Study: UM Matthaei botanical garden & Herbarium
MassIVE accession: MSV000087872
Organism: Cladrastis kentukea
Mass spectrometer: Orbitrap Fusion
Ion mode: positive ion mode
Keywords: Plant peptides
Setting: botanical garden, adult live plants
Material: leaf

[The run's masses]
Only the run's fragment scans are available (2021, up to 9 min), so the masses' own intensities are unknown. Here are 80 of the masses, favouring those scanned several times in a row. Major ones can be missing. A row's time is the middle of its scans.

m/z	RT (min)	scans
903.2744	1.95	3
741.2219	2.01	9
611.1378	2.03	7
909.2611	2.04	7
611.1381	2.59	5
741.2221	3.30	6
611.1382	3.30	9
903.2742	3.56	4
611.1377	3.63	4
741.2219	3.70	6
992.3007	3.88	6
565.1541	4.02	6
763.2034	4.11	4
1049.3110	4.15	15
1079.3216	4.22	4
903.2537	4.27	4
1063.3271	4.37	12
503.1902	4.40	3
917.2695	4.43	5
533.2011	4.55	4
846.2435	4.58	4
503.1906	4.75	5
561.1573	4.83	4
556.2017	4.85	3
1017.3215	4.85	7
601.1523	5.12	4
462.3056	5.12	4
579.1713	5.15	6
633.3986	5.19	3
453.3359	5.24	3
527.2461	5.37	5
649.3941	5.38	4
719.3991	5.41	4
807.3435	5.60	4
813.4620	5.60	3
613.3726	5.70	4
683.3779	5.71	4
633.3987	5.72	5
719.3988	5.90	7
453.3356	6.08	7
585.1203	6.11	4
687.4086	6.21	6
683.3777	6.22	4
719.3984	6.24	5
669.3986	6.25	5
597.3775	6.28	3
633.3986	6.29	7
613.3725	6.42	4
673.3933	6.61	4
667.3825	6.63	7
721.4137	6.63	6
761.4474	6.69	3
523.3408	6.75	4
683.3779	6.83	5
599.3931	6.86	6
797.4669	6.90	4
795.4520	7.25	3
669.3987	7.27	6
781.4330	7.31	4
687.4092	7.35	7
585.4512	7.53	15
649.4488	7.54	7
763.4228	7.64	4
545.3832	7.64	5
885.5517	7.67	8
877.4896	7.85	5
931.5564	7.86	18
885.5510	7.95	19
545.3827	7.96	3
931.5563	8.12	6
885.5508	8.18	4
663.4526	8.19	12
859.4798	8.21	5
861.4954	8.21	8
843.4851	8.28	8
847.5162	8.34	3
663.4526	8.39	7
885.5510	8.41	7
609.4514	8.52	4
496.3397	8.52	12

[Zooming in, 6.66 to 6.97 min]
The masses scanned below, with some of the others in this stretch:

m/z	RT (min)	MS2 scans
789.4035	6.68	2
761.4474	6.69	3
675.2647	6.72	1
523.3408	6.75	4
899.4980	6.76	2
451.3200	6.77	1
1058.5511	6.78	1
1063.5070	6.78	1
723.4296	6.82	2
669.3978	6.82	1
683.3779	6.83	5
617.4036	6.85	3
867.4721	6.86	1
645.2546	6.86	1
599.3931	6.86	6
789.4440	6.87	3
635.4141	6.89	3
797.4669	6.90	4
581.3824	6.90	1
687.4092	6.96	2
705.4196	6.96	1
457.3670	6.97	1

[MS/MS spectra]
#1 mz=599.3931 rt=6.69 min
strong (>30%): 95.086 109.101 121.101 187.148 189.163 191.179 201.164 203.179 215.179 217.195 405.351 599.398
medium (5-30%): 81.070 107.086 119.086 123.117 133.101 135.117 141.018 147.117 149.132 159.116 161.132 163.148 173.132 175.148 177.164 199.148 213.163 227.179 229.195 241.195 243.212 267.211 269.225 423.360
[M+H]+ of C36H54O7; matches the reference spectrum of CC(=O)OCC1(C)C(OC(C)=O)CCC2(C)CC3CCC4=C(CC(=O)C5C4(C)CCC(OC(C)=O)C5(C)C)CC3(C)CC21. The spectrum does not separate it from CC(=O)OCC1(C)C(OC(C)=O)CCC2(C)CC3CCC4C(=CC(=O)C5C(C)(C)C(OC(C)=O)CCC45C)CC3(C)CC21.
Peaks: 81.070 = C6H9+; 95.086 = C7H11+; 107.086 = C8H11+; 109.101 = C8H13+; 119.086 = C9H11+; 123.117 = C9H15+; 133.101 = C10H13+; 135.117 = C10H15+; 141.018 = C6H5O4+; 147.117 = C11H15+; 149.132 = C11H17+; 159.116 = C12H15+; 161.132 = C12H17+; 163.148 = C12H19+; 173.132 = C13H17+; 175.148 = C13H19+; 177.164 = C13H21+; 187.148 = C14H19+; 189.163 = C14H21+; 191.179 = C14H23+; 199.148 = C15H19+; 201.164 = C15H21+; 203.179 = C15H23+; 213.163 = C16H21+; 215.179 = C16H23+; 217.195 = C16H25+; 227.179 = C17H23+; 229.195 = C17H25+; 241.195 = C18H25+; 405.351 = C30H45+; 599.398 = precursor

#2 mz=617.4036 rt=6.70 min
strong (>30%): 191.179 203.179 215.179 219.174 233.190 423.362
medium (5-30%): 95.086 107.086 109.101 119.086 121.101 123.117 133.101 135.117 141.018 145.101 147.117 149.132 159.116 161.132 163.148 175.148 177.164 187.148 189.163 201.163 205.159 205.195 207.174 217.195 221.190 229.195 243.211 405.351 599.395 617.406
Composition C36H57O8+; not identified further.
Peaks: 95.086 = C7H11+; 107.086 = C8H11+; 109.101 = C8H13+; 119.086 = C9H11+; 123.117 = C9H15+; 133.101 = C10H13+; 135.117 = C10H15+; 141.018 = C6H5O4+; 145.101 = C11H13+; 147.117 = C11H15+; 149.132 = C11H17+; 159.116 = C12H15+; 161.132 = C12H17+; 163.148 = C12H19+; 175.148 = C13H19+; 177.164 = C13H21+; 187.148 = C14H19+; 189.163 = C14H21+; 191.179 = C14H23+; 201.163 = C15H21+; 203.179 = C15H23+; 205.159 = C14H21O+; 205.195 = C15H25+; 207.174 = C14H23O+; 215.179 = C16H23+; 217.195 = C16H25+; 219.174 = C15H23O+; 221.190 = C15H25O+; 229.195 = C17H25+; 233.190 = C16H25O+; 243.211 = C18H27+; 405.351 = C30H45+; 423.362 = C30H47O+; 599.395 = C36H55O7+; 617.406 = precursor
Possible structures for C36H58O9 [M+H-H2O]+ (probability): soyasapogenol B 3-O-beta-glucuronide, CC1(C)CC(O)C2(C)CCC3(C)C(=CCC4C5(C)CCC(OC6OC(C(=O)O)C(O)C(O)C6O)C(C)(CO)C5CCC43C)C2C1, p=0.22; other, p=0.78

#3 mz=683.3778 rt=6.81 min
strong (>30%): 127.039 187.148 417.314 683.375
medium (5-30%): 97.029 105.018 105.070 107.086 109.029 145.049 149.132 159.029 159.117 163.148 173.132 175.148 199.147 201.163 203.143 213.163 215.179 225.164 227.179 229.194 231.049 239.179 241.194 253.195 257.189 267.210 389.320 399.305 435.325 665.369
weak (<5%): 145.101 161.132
Ion formula probably C39H55O10+. This ion alone may not settle the call.
Peaks: 97.029 = C5H5O2+; 105.018 = C3H5O4+; 105.070 = C8H9+; 107.086 = C8H11+; 109.029 = C6H5O2+; 127.039 = C6H7O3+; 145.049 = C6H9O4+; 145.101 = C11H13+; 149.132 = C11H17+; 159.029 = C6H7O5+; 159.117 = C12H15+; 161.132 = C12H17+; 163.148 = C12H19+; 173.132 = C13H17+; 175.148 = C13H19+; 187.148 = C14H19+; 199.147 = C15H19+; 201.163 = C15H21+; 203.143 = C14H19O+; 213.163 = C16H21+; 215.179 = C16H23+; 225.164 = C17H21+; 227.179 = C17H23+; 229.194 = C17H25+; 231.049 = C9H11O7+; 239.179 = C18H23+; 241.194 = C18H25+; 253.195 = C19H25+; 257.189 = C18H25O+; 267.210 = C20H27+; 389.320 = C29H41+; 399.305 = C30H39+; 417.314 = C30H41O+; 435.325 = C30H43O2+; 665.369 = C39H53O9+; 683.375 = precursor

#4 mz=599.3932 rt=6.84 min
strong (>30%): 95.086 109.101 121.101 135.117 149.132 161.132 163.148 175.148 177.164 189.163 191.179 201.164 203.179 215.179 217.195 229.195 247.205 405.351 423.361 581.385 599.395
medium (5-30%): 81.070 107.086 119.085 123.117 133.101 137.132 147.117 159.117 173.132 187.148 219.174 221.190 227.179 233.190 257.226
Composition C36H55O7+; not identified further.
Peaks: 81.070 = C6H9+; 95.086 = C7H11+; 107.086 = C8H11+; 109.101 = C8H13+; 119.085 = C9H11+; 123.117 = C9H15+; 133.101 = C10H13+; 135.117 = C10H15+; 137.132 = C10H17+; 147.117 = C11H15+; 149.132 = C11H17+; 159.117 = C12H15+; 161.132 = C12H17+; 163.148 = C12H19+; 173.132 = C13H17+; 175.148 = C13H19+; 177.164 = C13H21+; 187.148 = C14H19+; 189.163 = C14H21+; 191.179 = C14H23+; 201.164 = C15H21+; 203.179 = C15H23+; 215.179 = C16H23+; 217.195 = C16H25+; 219.174 = C15H23O+; 221.190 = C15H25O+; 227.179 = C17H23+; 229.195 = C17H25+; 233.190 = C16H25O+; 247.205 = C17H27O+; 257.226 = C19H29+; 405.351 = C30H45+; 423.361 = C30H47O+; 581.385 = C36H53O6+; 599.395 = precursor

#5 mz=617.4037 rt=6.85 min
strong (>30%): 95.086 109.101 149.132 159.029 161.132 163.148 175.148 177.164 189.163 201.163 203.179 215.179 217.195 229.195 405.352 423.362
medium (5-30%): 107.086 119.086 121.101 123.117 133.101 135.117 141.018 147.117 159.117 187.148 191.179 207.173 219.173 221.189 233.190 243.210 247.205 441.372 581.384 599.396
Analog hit: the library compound | CC(=O)OCC1(C)C(OC(C)=O)CCC2(C)CC3CCC4=C(CC(=O)C5C4(C)CCC(OC(C)=O)C5(C)C)CC3(C)CC21 | [M+H]+ | delta +18.0106 | +H2O. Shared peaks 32, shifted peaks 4. Ion formula C36H57O8+. Reads as water added: a hydrated form, or a less dehydrated ion of the same compound. The link is tentative.
Peaks: 95.086 = C7H11+; 107.086 = C8H11+; 109.101 = C8H13+; 119.086 = C9H11+; 123.117 = C9H15+; 133.101 = C10H13+; 135.117 = C10H15+; 141.018 = C6H5O4+; 147.117 = C11H15+; 149.132 = C11H17+; 159.029 = C6H7O5+; 159.117 = C12H15+; 161.132 = C12H17+; 163.148 = C12H19+; 175.148 = C13H19+; 177.164 = C13H21+; 187.148 = C14H19+; 189.163 = C14H21+; 191.179 = C14H23+; 201.163 = C15H21+; 203.179 = C15H23+; 215.179 = C16H23+; 217.195 = C16H25+; 219.173 = C15H23O+; 221.189 = C15H25O+; 229.195 = C17H25+; 233.190 = C16H25O+; 247.205 = C17H27O+; 405.352 = C30H45+; 423.362 = C30H47O+; 441.372 = C30H49O2+; 581.384 = C36H53O6+; 599.396 = C36H55O7+

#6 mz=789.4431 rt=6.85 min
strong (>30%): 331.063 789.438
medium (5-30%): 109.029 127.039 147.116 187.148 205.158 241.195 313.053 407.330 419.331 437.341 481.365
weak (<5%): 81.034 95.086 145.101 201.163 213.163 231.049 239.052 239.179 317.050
Low-mass fragments fit 147.116 C11H15+, 127.039 C6H7O3+, 109.029 C6H5O2+, 95.086 C7H11+.

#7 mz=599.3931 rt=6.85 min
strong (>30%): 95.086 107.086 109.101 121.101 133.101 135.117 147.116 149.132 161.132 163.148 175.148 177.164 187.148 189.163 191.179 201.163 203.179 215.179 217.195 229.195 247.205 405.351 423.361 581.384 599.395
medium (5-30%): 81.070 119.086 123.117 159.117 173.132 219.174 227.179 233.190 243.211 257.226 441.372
Composition C36H55O7+; not identified further.
Peaks: 81.070 = C6H9+; 95.086 = C7H11+; 107.086 = C8H11+; 109.101 = C8H13+; 119.086 = C9H11+; 123.117 = C9H15+; 133.101 = C10H13+; 135.117 = C10H15+; 147.116 = C11H15+; 149.132 = C11H17+; 159.117 = C12H15+; 161.132 = C12H17+; 163.148 = C12H19+; 173.132 = C13H17+; 175.148 = C13H19+; 177.164 = C13H21+; 187.148 = C14H19+; 189.163 = C14H21+; 191.179 = C14H23+; 201.163 = C15H21+; 203.179 = C15H23+; 215.179 = C16H23+; 217.195 = C16H25+; 219.174 = C15H23O+; 227.179 = C17H23+; 229.195 = C17H25+; 233.190 = C16H25O+; 243.211 = C18H27+; 247.205 = C17H27O+; 257.226 = C19H29+; 405.351 = C30H45+; 423.361 = C30H47O+; 441.372 = C30H49O2+; 581.384 = C36H53O6+; 599.395 = precursor

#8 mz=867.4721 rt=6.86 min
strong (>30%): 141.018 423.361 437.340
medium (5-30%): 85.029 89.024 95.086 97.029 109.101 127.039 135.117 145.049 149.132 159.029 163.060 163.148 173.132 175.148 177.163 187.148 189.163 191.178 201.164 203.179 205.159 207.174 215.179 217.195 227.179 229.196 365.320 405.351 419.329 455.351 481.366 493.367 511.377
Composition C45H71O16+; not identified further.
Peaks: 85.029 = C4H5O2+; 89.024 = C3H5O3+; 95.086 = C7H11+; 97.029 = C5H5O2+; 109.101 = C8H13+; 127.039 = C6H7O3+; 135.117 = C10H15+; 141.018 = C6H5O4+; 145.049 = C6H9O4+; 149.132 = C11H17+; 159.029 = C6H7O5+; 163.060 = C6H11O5+; 163.148 = C12H19+; 173.132 = C13H17+; 175.148 = C13H19+; 177.163 = C13H21+; 187.148 = C14H19+; 189.163 = C14H21+; 191.178 = C14H23+; 201.164 = C15H21+; 203.179 = C15H23+; 205.159 = C14H21O+; 207.174 = C14H23O+; 215.179 = C16H23+; 217.195 = C16H25+; 227.179 = C17H23+; 229.196 = C17H25+; 365.320 = C27H41+; 405.351 = C30H45+; 419.329 = C30H43O+; 423.361 = C30H47O+; 437.340 = C30H45O2+; 455.351 = C30H47O3+; 481.366 = C32H49O3+; 493.367 = C33H49O3+; 511.377 = C33H51O4+

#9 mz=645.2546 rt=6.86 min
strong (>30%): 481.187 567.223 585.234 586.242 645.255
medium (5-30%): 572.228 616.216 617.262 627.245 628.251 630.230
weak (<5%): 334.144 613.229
Formula candidates: C34H37N4O9+, score 0.22. Precursor loses CO to 617.262, C2H4O2 to 585.234.

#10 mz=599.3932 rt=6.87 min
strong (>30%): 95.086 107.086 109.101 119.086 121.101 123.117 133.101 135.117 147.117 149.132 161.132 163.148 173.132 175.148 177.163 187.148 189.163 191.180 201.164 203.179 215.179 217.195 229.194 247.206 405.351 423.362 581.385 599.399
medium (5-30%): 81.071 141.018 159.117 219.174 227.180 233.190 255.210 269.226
Level 2: C36H54O7 | [M+H]+ | C1CC2(C)C3=C(CC(=O)C2C(C)(C)C1OC(C)=O)CC1(C)CC2C(C)(CCC(OC(C)=O)C2(C)COC(C)=O)CC1CC3 The isomer CC(=O)OCC1(C)C(OC(C)=O)CCC2(C)CC3CCC4C(=CC(=O)C5C(C)(C)C(OC(C)=O)CCC45C)CC3(C)CC21 fits about as well.
Peaks: 81.071 = C6H9+; 95.086 = C7H11+; 107.086 = C8H11+; 109.101 = C8H13+; 119.086 = C9H11+; 123.117 = C9H15+; 133.101 = C10H13+; 135.117 = C10H15+; 141.018 = C6H5O4+; 147.117 = C11H15+; 149.132 = C11H17+; 159.117 = C12H15+; 161.132 = C12H17+; 163.148 = C12H19+; 173.132 = C13H17+; 175.148 = C13H19+; 177.163 = C13H21+; 187.148 = C14H19+; 189.163 = C14H21+; 191.180 = C14H23+; 201.164 = C15H21+; 203.179 = C15H23+; 215.179 = C16H23+; 217.195 = C16H25+; 219.174 = C15H23O+; 227.180 = C17H23+; 229.194 = C17H25+; 247.206 = C17H27O+; 255.210 = C19H27+; 405.351 = C30H45+; 423.362 = C30H47O+; 581.385 = C36H53O6+; 599.399 = precursor

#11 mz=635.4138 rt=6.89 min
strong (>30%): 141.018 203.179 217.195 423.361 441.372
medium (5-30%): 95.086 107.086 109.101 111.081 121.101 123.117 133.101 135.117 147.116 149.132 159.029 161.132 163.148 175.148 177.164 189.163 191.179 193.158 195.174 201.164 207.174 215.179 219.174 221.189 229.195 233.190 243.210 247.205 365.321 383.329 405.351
Likely formula C36H58O9 ([M+H]+, ion C36H59O9+).
Peaks: 95.086 = C7H11+; 107.086 = C8H11+; 109.101 = C8H13+; 111.081 = C7H11O+; 123.117 = C9H15+; 133.101 = C10H13+; 135.117 = C10H15+; 141.018 = C6H5O4+; 147.116 = C11H15+; 149.132 = C11H17+; 159.029 = C6H7O5+; 161.132 = C12H17+; 163.148 = C12H19+; 175.148 = C13H19+; 177.164 = C13H21+; 189.163 = C14H21+; 191.179 = C14H23+; 193.158 = C13H21O+; 195.174 = C13H23O+; 201.164 = C15H21+; 203.179 = C15H23+; 207.174 = C14H23O+; 215.179 = C16H23+; 217.195 = C16H25+; 219.174 = C15H23O+; 221.189 = C15H25O+; 229.195 = C17H25+; 233.190 = C16H25O+; 243.210 = C18H27+; 247.205 = C17H27O+; 365.321 = C27H41+; 383.329 = C27H43O+; 405.351 = C30H45+; 423.361 = C30H47O+; 441.372 = C30H49O2+
Possible structures for C36H58O9 [M+H]+ (probability): soyasapogenol B 3-O-beta-glucuronide, CC1(C)CC(O)C2(C)CCC3(C)C(=CCC4C5(C)CCC(OC6OC(C(=O)O)C(O)C(O)C6O)C(C)(CO)C5CCC43C)C2C1, p=0.17; other, p=0.83

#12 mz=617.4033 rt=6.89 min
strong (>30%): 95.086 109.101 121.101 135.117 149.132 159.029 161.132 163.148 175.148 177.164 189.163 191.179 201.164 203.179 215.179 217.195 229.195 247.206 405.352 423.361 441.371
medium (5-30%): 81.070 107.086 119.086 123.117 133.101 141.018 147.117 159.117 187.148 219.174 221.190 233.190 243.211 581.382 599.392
Appears at about the same time as scan 11, and the two masses fit one molecule, C36H58O9, as [M+H]+ there and [M+H-H2O]+ here. That would make the ion C36H57O8+.
Peaks: 81.070 = C6H9+; 95.086 = C7H11+; 107.086 = C8H11+; 109.101 = C8H13+; 119.086 = C9H11+; 123.117 = C9H15+; 133.101 = C10H13+; 135.117 = C10H15+; 141.018 = C6H5O4+; 147.117 = C11H15+; 149.132 = C11H17+; 159.029 = C6H7O5+; 159.117 = C12H15+; 161.132 = C12H17+; 163.148 = C12H19+; 175.148 = C13H19+; 177.164 = C13H21+; 187.148 = C14H19+; 189.163 = C14H21+; 191.179 = C14H23+; 201.164 = C15H21+; 203.179 = C15H23+; 215.179 = C16H23+; 217.195 = C16H25+; 219.174 = C15H23O+; 221.190 = C15H25O+; 229.195 = C17H25+; 233.190 = C16H25O+; 247.206 = C17H27O+; 405.352 = C30H45+; 423.361 = C30H47O+; 441.371 = C30H49O2+; 581.382 = C36H53O6+; 599.392 = C36H55O7+

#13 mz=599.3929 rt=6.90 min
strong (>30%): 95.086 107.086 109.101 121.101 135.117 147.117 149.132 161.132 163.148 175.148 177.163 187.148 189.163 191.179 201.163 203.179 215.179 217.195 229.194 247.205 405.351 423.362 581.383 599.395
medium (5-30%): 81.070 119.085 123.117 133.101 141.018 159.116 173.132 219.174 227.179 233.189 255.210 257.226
Elutes with scan 11, and the two masses fit one molecule, C36H58O9, as [M+H]+ there and [M+H-2H2O]+ here. So this ion is probably C36H55O7+.
Peaks: 81.070 = C6H9+; 95.086 = C7H11+; 107.086 = C8H11+; 109.101 = C8H13+; 119.085 = C9H11+; 123.117 = C9H15+; 133.101 = C10H13+; 135.117 = C10H15+; 141.018 = C6H5O4+; 147.117 = C11H15+; 149.132 = C11H17+; 159.116 = C12H15+; 161.132 = C12H17+; 163.148 = C12H19+; 173.132 = C13H17+; 175.148 = C13H19+; 177.163 = C13H21+; 187.148 = C14H19+; 189.163 = C14H21+; 191.179 = C14H23+; 201.163 = C15H21+; 203.179 = C15H23+; 215.179 = C16H23+; 217.195 = C16H25+; 219.174 = C15H23O+; 227.179 = C17H23+; 229.194 = C17H25+; 233.189 = C16H25O+; 247.205 = C17H27O+; 255.210 = C19H27+; 257.226 = C19H29+; 405.351 = C30H45+; 423.362 = C30H47O+; 581.383 = C36H53O6+; 599.395 = precursor

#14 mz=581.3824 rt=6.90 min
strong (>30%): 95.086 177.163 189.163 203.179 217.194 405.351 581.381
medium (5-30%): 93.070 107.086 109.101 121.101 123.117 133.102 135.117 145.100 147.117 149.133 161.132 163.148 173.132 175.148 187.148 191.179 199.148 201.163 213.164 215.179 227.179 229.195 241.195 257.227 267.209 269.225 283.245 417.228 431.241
This mass peaks at the same time as that of scan 1, and together they fit one molecule, C36H54O7, as [M+H]+ there and [M+H-H2O]+ here. So this ion is probably C36H53O6+.
Peaks: 93.070 = C7H9+; 95.086 = C7H11+; 107.086 = C8H11+; 109.101 = C8H13+; 123.117 = C9H15+; 133.102 = C10H13+; 135.117 = C10H15+; 145.100 = C11H13+; 147.117 = C11H15+; 149.133 = C11H17+; 161.132 = C12H17+; 163.148 = C12H19+; 173.132 = C13H17+; 175.148 = C13H19+; 177.163 = C13H21+; 187.148 = C14H19+; 189.163 = C14H21+; 191.179 = C14H23+; 199.148 = C15H19+; 201.163 = C15H21+; 203.179 = C15H23+; 213.164 = C16H21+; 215.179 = C16H23+; 227.179 = C17H23+; 229.195 = C17H25+; 241.195 = C18H25+; 257.227 = C19H29+; 269.225 = C20H29+; 405.351 = C30H45+; 417.228 = C24H33O6+; 431.241 = C25H35O6+; 581.381 = precursor

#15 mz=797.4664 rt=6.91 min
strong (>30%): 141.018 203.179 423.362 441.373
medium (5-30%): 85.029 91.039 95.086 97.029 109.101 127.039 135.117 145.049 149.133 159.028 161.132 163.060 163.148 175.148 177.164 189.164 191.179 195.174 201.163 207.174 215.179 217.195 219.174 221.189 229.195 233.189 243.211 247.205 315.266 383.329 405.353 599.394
[M+H]+ of C42H68O14; a weak lead is Soyasaponin III, CC1(C)CC(O)C2(C)CCC3(C)C(=CCC4C5(C)CCC(OC6OC(C(=O)O)C(O)C(O)C6OC6OC(CO)C(O)C(O)C6O)C(C)(CO)C5CCC43C)C2C1 or something close to it. Class: Prenol lipids.
Peaks: 85.029 = C4H5O2+; 91.039 = C3H7O3+; 95.086 = C7H11+; 97.029 = C5H5O2+; 109.101 = C8H13+; 127.039 = C6H7O3+; 135.117 = C10H15+; 141.018 = C6H5O4+; 145.049 = C6H9O4+; 149.133 = C11H17+; 159.028 = C6H7O5+; 161.132 = C12H17+; 163.060 = C6H11O5+; 163.148 = C12H19+; 175.148 = C13H19+; 177.164 = C13H21+; 189.164 = C14H21+; 191.179 = C14H23+; 195.174 = C13H23O+; 201.163 = C15H21+; 203.179 = C15H23+; 207.174 = C14H23O+; 215.179 = C16H23+; 217.195 = C16H25+; 219.174 = C15H23O+; 221.189 = C15H25O+; 229.195 = C17H25+; 233.189 = C16H25O+; 243.211 = C18H27+; 247.205 = C17H27O+; 383.329 = C27H43O+; 405.353 = C30H45+; 423.362 = C30H47O+; 441.373 = C30H49O2+; 599.394 = C36H55O7+

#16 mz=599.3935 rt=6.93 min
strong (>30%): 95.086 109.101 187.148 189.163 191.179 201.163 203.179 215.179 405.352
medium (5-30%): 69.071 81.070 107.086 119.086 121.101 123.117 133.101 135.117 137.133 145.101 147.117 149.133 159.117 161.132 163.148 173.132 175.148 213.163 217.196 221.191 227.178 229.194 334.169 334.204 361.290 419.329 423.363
Elutes with scan 11, and the two masses fit one molecule, C36H58O9, as [M+H]+ there and [M+H-2H2O]+ here. That would make the ion C36H55O7+.
Peaks: 69.071 = C5H9+; 81.070 = C6H9+; 95.086 = C7H11+; 107.086 = C8H11+; 109.101 = C8H13+; 119.086 = C9H11+; 123.117 = C9H15+; 133.101 = C10H13+; 135.117 = C10H15+; 137.133 = C10H17+; 145.101 = C11H13+; 147.117 = C11H15+; 149.133 = C11H17+; 159.117 = C12H15+; 161.132 = C12H17+; 163.148 = C12H19+; 173.132 = C13H17+; 175.148 = C13H19+; 187.148 = C14H19+; 189.163 = C14H21+; 191.179 = C14H23+; 201.163 = C15H21+; 203.179 = C15H23+; 213.163 = C16H21+; 215.179 = C16H23+; 217.196 = C16H25+; 227.178 = C17H23+; 229.194 = C17H25+; 361.290 = C27H37+; 405.352 = C30H45+; 419.329 = C30H43O+; 423.363 = C30H47O+

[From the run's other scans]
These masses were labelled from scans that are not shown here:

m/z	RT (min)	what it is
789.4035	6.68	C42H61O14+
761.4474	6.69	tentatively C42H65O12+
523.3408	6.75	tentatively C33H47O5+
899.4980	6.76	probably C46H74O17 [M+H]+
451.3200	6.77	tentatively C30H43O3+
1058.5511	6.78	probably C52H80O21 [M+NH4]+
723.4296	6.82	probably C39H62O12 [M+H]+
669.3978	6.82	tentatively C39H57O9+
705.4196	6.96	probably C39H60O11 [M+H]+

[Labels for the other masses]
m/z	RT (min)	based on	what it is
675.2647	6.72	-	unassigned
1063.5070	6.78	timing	probably [M+Na]+ of the molecule that gives 1058.5511 (C52H80O21)
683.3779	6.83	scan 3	tentatively C39H55O10+
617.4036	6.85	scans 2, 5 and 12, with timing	probably [M+H-H2O]+ of the molecule that gives 635.4141 (C36H58O9)
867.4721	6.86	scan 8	C45H71O16+
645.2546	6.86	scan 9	unassigned
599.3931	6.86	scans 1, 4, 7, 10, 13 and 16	putatively CC(=O)OCC1(C)C(OC(C)=O)CCC2(C)CC3CCC4=C(CC(=O)C5C4(C)CCC(OC(C)=O)C5(C)C)CC3(C)CC21 or an isomer, C36H54O7 [M+H]+
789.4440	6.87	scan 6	unassigned
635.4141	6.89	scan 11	probably C36H58O9 [M+H]+
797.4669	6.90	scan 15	tentatively Soyasaponin III or an isomer, C42H68O14 [M+H]+
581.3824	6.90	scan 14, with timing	probably [M+H-H2O]+ of the molecule that gives 599.3931 (C36H54O7)
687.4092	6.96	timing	probably [M+H-H2O]+ of the molecule that gives 705.4196 (C39H60O11)
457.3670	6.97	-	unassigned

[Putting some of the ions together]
- At 6.78 min, 2 masses probably come from one molecule, C52H80O21: 1058.5511 [M+NH4]+ and 1063.5070 [M+Na]+.
- At 6.86 min, 2 masses probably come from one molecule, putatively CC(=O)OCC1(C)C(OC(C)=O)CCC2(C)CC3CCC4=C(CC(=O)C5C4(C)CCC(OC(C)=O)C5(C)C)CC3(C)CC21 or an isomer (C36H54O7): 599.3931 [M+H]+ and 581.3824 [M+H-H2O]+.
- At 6.89 min, 2 masses probably come from one molecule, C36H58O9: 635.4141 [M+H]+ and 617.4036 [M+H-H2O]+.
- At 6.96 min, 2 masses probably come from one molecule, C39H60O11: 705.4196 [M+H]+ and 687.4092 [M+H-H2O]+.